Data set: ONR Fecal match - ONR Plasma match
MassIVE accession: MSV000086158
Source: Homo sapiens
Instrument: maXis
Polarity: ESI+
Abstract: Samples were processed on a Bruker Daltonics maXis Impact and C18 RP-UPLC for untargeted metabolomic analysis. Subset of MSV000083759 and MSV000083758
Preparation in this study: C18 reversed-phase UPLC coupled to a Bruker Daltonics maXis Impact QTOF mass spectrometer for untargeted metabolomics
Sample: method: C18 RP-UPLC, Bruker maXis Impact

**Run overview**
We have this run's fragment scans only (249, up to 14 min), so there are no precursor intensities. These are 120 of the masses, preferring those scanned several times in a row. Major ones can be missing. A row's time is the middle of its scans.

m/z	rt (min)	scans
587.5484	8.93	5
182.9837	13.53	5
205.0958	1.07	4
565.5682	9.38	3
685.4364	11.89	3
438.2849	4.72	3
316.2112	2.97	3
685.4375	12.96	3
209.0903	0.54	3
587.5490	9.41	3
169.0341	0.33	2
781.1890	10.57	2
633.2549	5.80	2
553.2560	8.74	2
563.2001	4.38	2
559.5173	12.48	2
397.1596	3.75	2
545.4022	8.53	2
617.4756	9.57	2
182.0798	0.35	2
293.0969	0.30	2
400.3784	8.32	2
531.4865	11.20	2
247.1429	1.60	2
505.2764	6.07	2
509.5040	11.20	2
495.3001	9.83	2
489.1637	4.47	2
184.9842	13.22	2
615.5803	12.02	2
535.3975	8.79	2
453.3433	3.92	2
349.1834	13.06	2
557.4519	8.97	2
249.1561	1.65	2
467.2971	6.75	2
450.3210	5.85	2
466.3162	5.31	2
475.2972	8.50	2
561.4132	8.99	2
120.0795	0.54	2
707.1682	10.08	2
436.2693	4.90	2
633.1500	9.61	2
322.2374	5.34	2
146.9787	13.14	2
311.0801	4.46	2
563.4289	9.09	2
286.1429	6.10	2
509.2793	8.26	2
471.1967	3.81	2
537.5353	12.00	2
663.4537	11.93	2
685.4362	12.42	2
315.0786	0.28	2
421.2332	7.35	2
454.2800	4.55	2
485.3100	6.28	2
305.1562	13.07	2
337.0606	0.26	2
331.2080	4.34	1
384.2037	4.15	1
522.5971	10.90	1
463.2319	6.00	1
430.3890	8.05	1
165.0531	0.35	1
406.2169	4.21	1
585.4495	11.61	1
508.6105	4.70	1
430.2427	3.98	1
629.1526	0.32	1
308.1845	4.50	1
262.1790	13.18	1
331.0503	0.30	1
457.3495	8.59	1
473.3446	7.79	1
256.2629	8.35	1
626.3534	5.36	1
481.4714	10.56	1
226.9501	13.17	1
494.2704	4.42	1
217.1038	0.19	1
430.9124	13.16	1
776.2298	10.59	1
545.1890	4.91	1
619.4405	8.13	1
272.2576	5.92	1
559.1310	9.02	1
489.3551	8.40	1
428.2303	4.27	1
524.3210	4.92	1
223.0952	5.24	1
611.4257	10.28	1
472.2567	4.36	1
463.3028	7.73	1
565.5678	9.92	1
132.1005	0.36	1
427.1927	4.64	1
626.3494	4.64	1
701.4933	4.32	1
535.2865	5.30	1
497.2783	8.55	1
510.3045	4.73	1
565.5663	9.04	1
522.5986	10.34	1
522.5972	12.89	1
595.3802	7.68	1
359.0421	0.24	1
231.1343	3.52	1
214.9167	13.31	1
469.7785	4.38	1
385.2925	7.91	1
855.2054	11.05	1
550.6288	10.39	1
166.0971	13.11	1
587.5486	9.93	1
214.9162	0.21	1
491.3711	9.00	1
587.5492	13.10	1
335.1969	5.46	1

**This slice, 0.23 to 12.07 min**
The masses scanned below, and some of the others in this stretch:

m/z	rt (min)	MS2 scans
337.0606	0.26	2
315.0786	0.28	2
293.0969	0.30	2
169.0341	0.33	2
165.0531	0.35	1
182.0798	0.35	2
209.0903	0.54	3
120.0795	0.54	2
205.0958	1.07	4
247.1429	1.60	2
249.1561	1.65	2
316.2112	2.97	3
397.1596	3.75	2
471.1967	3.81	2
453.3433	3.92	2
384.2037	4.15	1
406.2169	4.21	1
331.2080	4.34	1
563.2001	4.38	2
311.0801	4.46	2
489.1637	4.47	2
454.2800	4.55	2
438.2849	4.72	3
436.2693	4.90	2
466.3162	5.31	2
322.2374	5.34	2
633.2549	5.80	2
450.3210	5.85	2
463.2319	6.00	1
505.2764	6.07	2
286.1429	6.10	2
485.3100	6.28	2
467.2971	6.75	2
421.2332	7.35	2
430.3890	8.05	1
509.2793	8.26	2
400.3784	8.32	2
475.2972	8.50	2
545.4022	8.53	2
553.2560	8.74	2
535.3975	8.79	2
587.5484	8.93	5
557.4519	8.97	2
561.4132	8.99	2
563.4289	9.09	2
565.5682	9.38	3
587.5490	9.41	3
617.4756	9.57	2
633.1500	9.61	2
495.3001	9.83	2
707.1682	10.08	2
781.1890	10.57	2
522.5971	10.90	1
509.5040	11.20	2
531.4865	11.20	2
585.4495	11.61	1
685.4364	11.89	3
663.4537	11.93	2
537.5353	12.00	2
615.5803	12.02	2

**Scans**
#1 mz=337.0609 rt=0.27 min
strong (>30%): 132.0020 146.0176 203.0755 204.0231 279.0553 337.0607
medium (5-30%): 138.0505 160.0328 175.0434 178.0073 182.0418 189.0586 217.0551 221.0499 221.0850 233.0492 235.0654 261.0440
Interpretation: Tentative formulas, best first: C9H13N4O10+ 0.09.

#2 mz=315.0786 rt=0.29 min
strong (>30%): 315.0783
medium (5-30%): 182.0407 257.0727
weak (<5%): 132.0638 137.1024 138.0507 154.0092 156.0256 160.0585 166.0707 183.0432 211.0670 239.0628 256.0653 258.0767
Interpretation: C10H16N2O8, seen as [M+Na]+. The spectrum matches EDTA, O=C(O)CN(CCN(CC(=O)O)CC(=O)O)CC(=O)O (MSI level 2).
Peak assignments: 315.0783: C10H16N2NaO8+ precursor; 182.0407: C6H9NNaO4+; 156.0256: C4H7NNaO4+; 154.0092: C4H5NNaO4+; 138.0507: C5H9NNaO2+

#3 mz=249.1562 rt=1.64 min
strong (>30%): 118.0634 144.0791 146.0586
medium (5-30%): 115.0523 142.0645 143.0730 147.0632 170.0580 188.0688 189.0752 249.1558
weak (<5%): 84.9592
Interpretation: Tentative formulas, best first: C14H21N2O2+ 0.24.

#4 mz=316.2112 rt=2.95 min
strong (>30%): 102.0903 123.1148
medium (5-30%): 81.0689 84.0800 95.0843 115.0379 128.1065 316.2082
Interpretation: Ion C16H30NO5+, likely [M+H]+ of C16H29NO5; structure open. This scan alone may not settle the call.
Structure candidates for C16H29NO5 [M+H]+, most likely first: 0.09 COC(=O)CCC(=O)OCCN1C(C)(C)CC(O)CC1(C)C; 0.03 CC1(C)CC(OC(=O)CCCC(=O)O)CC(C)(C)N1CCO (in silico); 0.88 other
Peak assignments: 316.2082: C16H30NO5+ precursor; 128.1065: C7H14NO+; 123.1148: C9H15+; 115.0379: C5H7O3+; 102.0903: C5H12NO+; 95.0843: C7H11+; 84.0800: C5H10N+; 81.0689: C6H9+

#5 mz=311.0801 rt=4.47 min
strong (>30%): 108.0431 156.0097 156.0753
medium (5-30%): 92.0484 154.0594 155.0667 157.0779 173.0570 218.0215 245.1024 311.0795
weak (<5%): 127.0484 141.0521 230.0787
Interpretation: [M+H]+ of C12H14N4O4S, probably Sulfadimethoxine, COc1cc(NS(=O)(=O)c2ccc(N)cc2)nc(OC)n1.
Structure candidates for C12H14N4O4S [M+H]+, most likely first: 0.79 Sulfadimethoxine, COc1cc(NS(=O)(=O)c2ccc(N)cc2)nc(OC)n1; 0.09 sulphamoprine, COc1cc(OC)nc(NS(=O)(=O)c2ccc(N)cc2)n1; 0.05 Sulfadoxine, COc1ncnc(NS(=O)(=O)c2ccc(N)cc2)c1OC; 0.07 other
Peak assignments: 311.0795: C12H15N4O4S+ precursor; 245.1024: C12H13N4O2+ (H2O2S lost); 218.0215: C6H8N3O4S+ (C6H7N lost); 156.0753: C6H10N3O2+; 156.0097: C6H6NO2S+; 154.0594: C6H8N3O2+; 127.0484: C5H7N2O2+; 108.0431: C6H6NO+; 92.0484: C6H6N+

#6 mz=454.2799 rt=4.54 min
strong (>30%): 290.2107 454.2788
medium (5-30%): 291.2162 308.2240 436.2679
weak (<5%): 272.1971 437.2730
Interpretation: Ion C24H40NO7+, likely [M+H]+ of C24H39NO7; structure open.
Peak assignments: 454.2788: C24H40NO7+ precursor; 436.2679: C24H38NO6+ (H2O lost); 290.2107: C18H28NO2+; 272.1971: C18H26NO+

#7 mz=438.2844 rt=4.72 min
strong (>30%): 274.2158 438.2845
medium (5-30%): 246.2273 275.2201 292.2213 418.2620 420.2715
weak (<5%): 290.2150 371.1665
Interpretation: Best ion formula, uncertain: C24H40NO6+.
Peak assignments: 438.2845: C24H40NO6+ precursor; 420.2715: C24H38NO5+ (H2O lost); 274.2158: C18H28NO+

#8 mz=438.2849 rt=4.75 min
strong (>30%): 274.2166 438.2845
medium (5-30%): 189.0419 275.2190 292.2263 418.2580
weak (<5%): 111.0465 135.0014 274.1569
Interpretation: Best ion formula, uncertain: C24H40NO6+.
Peak assignments: 438.2845: C24H40NO6+ precursor; 292.2263: C18H30NO2+; 274.2166: C18H28NO+

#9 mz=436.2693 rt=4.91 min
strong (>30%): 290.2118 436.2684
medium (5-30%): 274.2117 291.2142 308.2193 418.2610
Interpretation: Best ion formula, uncertain: C24H38NO6+.
Structure candidates for C24H37NO6 [M+H]+, most likely first: 0.14 COC1=C(C)C(=O)OC12C(=O)C(C)C1C3CCCC(C(O)CC(C)C)N3CCCC12O (in silico); 0.86 other
Peak assignments: 436.2684: C24H38NO6+ precursor; 308.2193: C18H30NO3+; 290.2118: C18H28NO2+

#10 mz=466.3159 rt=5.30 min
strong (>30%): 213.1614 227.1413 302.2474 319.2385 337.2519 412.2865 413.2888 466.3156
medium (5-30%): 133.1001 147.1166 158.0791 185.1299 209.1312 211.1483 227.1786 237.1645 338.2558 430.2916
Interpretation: [M+H]+ of C26H43NO6, probably glycocholic acid, CC(CCC(=O)NCC(=O)O)C1CCC2C3C(O)CC4CC(O)CCC4(C)C3CC(O)C12C.
Structure candidates for C26H43NO6 [M+H]+, most likely first: 0.86 glycocholic acid, CC(CCC(=O)NCC(=O)O)C1CCC2C3C(O)CC4CC(O)CCC4(C)C3CC(O)C12C; 0.14 other
Peak assignments: 466.3156: C26H44NO6+ precursor; 430.2916: C26H40NO4+ (2 H2O lost); 319.2385: C24H31+; 302.2474: C20H32NO+; 237.1645: C18H21+; 227.1786: C17H23+; 227.1413: C16H19O+; 213.1614: C16H21+; 211.1483: C16H19+; 209.1312: C16H17+; 185.1299: C14H17+; 158.0791: C7H12NO3+; 147.1166: C11H15+; 133.1001: C10H13+

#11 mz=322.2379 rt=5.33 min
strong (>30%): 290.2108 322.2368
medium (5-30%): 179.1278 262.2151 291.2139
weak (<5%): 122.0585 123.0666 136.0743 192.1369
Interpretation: [M+H]+ of C19H31NO3; a weak lead is methyl 12-(5-hydroxy-6-methyl-2-pyridinyl)dodecanoate, COC(=O)CCCCCCCCCCCc1ccc(O)c(C)n1 or something close to it.
Structure candidates for C19H31NO3 [M+H]+, most likely first: 0.27 methyl 12-(5-hydroxy-6-methyl-2-pyridinyl)dodecanoate, COC(=O)CCCCCCCCCCCc1ccc(O)c(C)n1; 0.73 other
Peak assignments: 322.2368: C19H32NO3+ precursor; 290.2108: C18H28NO2+ (CH4O lost); 262.2151: C17H28NO+ (C2H4O2 lost); 192.1369: C12H18NO+; 136.0743: C8H10NO+; 122.0585: C7H8NO+

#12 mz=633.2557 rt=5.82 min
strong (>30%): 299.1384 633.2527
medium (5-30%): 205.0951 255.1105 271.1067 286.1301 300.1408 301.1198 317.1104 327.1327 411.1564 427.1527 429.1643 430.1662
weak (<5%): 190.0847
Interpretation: Best ion formula, uncertain: C33H37N4O9+.
Peak assignments: 633.2527: C33H37N4O9+ precursor; 317.1104: C16H17N2O5+; 286.1301: C19H16N3+; 255.1105: C15H15N2O2+; 205.0951: C11H13N2O2+; 190.0847: C11H12NO2+

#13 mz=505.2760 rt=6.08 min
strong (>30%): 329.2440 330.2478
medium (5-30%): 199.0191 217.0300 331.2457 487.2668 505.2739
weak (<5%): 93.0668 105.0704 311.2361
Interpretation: Ion C26H42NaO8+, likely [M+Na]+ of C26H42O8; structure open.
Peak assignments: 505.2739: C26H42NaO8+ precursor; 487.2668: C26H40NaO7+ (H2O lost); 311.2361: C22H31O+; 199.0191: C6H8NaO6+; 105.0704: C8H9+

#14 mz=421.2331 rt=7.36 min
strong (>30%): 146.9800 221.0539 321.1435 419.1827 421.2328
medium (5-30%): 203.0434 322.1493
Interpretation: Ion C18H39NaO7P+, likely [M+Na]+ of C18H39O7P; structure open. This scan alone may not settle the call.
Structure candidates for C18H39O7P [M+Na]+, most likely first: 0.16 Tri(butoxyethyl)phosphate, CCCCOCCOP(=O)(OCCOCCCC)OCCOCCCC; 0.84 other
Peak assignments: 421.2328: C18H39NaO7P+ precursor; 321.1435: C12H27NaO6P+; 146.9800: C2H5NaO4P+

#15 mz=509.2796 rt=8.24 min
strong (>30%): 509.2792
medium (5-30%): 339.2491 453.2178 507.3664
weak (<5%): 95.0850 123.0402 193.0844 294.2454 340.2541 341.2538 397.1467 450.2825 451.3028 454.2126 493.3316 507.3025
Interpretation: Best ion formula, uncertain: C29H43NaO4P+. This ion alone may not settle the call.

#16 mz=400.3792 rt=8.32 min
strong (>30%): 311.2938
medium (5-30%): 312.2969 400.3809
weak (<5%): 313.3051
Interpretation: [M]+ of C24H50NO3; a weak lead is 2-hydroxyethyl-dimethyl-(2-octadecanoyloxyethyl)azanium, CCCCCCCCCCCCCCCCCC(=O)OCC[N+](C)(C)CCO or something close to it.
Peak assignments: 313.3051: C20H41O2+ (C4H9NO lost); 311.2938: C20H39O2+ (C4H11NO lost)

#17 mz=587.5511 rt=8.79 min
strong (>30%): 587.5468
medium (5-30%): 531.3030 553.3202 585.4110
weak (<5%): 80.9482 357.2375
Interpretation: Best ion formula, uncertain: C36H72N2NaO2+. This ion alone may not settle the call.

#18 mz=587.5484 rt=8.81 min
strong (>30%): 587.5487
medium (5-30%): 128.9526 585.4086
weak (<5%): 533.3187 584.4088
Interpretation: The ion is C36H72N2NaO2+. This ion alone may not settle the call.

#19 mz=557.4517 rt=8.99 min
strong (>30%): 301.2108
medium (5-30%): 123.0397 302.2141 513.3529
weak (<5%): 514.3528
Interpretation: Tentative formulas, best first: C31H61N2O6+ 0.13.

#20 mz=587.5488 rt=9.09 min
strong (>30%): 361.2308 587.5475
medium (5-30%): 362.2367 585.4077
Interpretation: The ion is C36H72N2NaO2+. This ion alone may not settle the call. Much of the strong signal is not assigned to this ion.

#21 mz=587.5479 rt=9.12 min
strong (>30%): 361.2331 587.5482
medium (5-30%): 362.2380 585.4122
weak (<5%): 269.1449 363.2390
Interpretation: The ion is C36H72N2NaO2+. This ion alone may not settle the call.

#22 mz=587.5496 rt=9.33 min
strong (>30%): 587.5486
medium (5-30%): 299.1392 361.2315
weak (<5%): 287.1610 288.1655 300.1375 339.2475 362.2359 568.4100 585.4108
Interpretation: The ion is C36H72N2NaO2+. This ion alone may not settle the call.

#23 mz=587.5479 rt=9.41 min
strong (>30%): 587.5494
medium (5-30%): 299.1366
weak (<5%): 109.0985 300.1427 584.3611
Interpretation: The ion is C36H72N2NaO2+. This ion alone may not settle the call.

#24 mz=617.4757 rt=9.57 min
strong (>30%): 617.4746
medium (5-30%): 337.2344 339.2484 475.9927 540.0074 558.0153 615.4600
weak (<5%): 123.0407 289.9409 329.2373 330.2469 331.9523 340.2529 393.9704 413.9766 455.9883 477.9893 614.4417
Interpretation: Best ion formula, uncertain: C36H66NaO6+. This scan alone may not settle the call.

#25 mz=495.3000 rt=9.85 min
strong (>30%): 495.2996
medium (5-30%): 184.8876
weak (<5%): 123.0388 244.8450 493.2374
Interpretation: The ion is C29H45NaO3P+. This ion alone may not settle the call.

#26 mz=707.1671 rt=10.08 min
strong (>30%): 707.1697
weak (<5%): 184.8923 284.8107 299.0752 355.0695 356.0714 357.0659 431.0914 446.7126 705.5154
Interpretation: Likely siloxane background ion. This scan alone may not settle the call.

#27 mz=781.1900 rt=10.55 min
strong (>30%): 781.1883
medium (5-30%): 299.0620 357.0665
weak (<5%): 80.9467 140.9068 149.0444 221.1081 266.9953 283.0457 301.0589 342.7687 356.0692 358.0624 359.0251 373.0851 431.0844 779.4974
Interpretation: Likely siloxane background ion. This scan alone may not settle the call.

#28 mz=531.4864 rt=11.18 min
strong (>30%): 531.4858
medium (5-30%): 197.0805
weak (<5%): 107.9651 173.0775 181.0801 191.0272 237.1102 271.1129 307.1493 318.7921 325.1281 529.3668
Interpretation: The ion is C32H64N2NaO2+. This ion alone may not settle the call.

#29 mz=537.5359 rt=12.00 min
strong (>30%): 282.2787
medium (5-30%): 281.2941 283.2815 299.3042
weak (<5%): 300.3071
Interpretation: [M+H]+ of C34H68N2O2; a weak lead is N-[2-(hexadecanoylamino)ethyl]hexadecanamide, CCCCCCCCCCCCCCCC(=O)NCCNC(=O)CCCCCCCCCCCCCCC or something close to it.
Peak assignments: 299.3042: C18H39N2O+; 282.2787: C18H36NO+; 281.2941: C18H37N2+

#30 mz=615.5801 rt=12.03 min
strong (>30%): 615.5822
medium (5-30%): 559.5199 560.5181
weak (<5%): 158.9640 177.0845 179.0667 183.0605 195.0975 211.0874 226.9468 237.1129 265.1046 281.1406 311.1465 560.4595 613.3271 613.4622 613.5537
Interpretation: Likely inorganic or metal-containing ion. This scan alone may not settle the call.

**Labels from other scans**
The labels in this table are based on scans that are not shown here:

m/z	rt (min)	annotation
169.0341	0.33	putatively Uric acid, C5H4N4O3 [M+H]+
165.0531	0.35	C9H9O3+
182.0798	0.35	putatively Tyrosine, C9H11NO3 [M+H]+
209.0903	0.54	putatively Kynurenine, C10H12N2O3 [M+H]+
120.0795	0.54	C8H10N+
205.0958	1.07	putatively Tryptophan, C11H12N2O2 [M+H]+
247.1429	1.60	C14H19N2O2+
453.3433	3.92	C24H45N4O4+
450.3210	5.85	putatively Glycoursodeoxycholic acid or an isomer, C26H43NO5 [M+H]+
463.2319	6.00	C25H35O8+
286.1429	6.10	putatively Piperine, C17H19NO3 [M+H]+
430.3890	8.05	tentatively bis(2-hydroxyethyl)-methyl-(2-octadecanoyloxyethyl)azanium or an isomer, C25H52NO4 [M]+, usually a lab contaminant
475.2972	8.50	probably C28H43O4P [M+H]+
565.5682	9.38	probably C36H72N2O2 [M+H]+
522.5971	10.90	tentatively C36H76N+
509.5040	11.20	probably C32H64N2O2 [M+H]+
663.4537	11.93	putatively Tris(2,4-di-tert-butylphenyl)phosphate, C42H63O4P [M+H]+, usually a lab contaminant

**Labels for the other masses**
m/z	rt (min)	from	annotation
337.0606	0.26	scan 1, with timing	probably [M+2Na-H]+ of the molecule that gives 315.0786 (putatively EDTA), usually a lab contaminant
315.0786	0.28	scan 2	putatively EDTA, C10H16N2O8 [M+Na]+, usually a lab contaminant
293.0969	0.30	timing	probably [M+H]+ of the molecule that gives 315.0786 (putatively EDTA), usually a lab contaminant
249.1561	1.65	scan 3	not assigned
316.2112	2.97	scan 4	probably C16H29NO5 [M+H]+
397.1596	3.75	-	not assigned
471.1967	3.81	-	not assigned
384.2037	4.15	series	probably an ethoxylated polymer, one of a series with steps of C2H4O
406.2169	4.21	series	probably an ethoxylated polymer, one of a series with steps of C2H4O
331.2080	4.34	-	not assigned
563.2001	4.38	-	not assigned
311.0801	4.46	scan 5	likely Sulfadimethoxine, C12H14N4O4S [M+H]+, often an added standard
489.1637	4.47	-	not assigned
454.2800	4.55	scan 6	probably C24H39NO7 [M+H]+
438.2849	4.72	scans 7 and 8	tentatively C24H40NO6+
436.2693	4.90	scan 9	tentatively C24H38NO6+
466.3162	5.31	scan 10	likely glycocholic acid, C26H43NO6 [M+H]+
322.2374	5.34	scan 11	tentatively methyl 12-(5-hydroxy-6-methyl-2-pyridinyl)dodecanoate or an isomer, C19H31NO3 [M+H]+
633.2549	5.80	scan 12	tentatively C33H37N4O9+
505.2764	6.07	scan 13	probably C26H42O8 [M+Na]+
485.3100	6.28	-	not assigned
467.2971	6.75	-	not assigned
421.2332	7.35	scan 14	probably C18H39O7P [M+Na]+
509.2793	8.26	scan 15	tentatively C29H43NaO4P+
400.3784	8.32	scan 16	tentatively 2-hydroxyethyl-dimethyl-(2-octadecanoyloxyethyl)azanium or an isomer, C24H50NO3 [M]+, usually a lab contaminant
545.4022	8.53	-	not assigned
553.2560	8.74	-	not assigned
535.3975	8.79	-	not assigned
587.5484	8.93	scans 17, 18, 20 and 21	tentatively C36H72N2NaO2+
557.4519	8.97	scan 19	not assigned
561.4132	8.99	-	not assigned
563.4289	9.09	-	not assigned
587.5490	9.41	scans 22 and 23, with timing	probably [M+Na]+ of the molecule that gives 565.5682 (C36H72N2O2)
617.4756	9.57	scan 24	tentatively C36H66NaO6+
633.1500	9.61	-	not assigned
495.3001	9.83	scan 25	probably C29H45NaO3P+
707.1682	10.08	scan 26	probably a siloxane background ion
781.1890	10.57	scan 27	probably a siloxane background ion
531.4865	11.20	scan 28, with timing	probably [M+Na]+ of the molecule that gives 509.5040 (C32H64N2O2)
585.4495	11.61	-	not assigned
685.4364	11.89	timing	probably [M+Na]+ of the molecule that gives 663.4537 (putatively Tris(2,4-di-tert-butylphenyl)phosphate), usually a lab contaminant
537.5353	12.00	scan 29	tentatively N-[2-(hexadecanoylamino)ethyl]hexadecanamide or an isomer, C34H68N2O2 [M+H]+, usually a lab contaminant
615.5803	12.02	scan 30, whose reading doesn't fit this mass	not assigned

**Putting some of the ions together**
- At 0.28 min, 3 masses probably come from one molecule, putatively EDTA (C10H16N2O8), usually a lab contaminant: 315.0786 [M+Na]+, 293.0969 [M+H]+ and 337.0606 [M+2Na-H]+.
- At 9.38 min, 2 masses probably come from one molecule, C36H72N2O2: 565.5682 [M+H]+ and 587.5490 [M+Na]+.
- At 11.20 min, 2 masses probably come from one molecule, C32H64N2O2: 509.5040 [M+H]+ and 531.4865 [M+Na]+.
- At 11.93 min, 2 masses probably come from one molecule, putatively Tris(2,4-di-tert-butylphenyl)phosphate (C42H63O4P), usually a lab contaminant: 663.4537 [M+H]+ and 685.4364 [M+Na]+.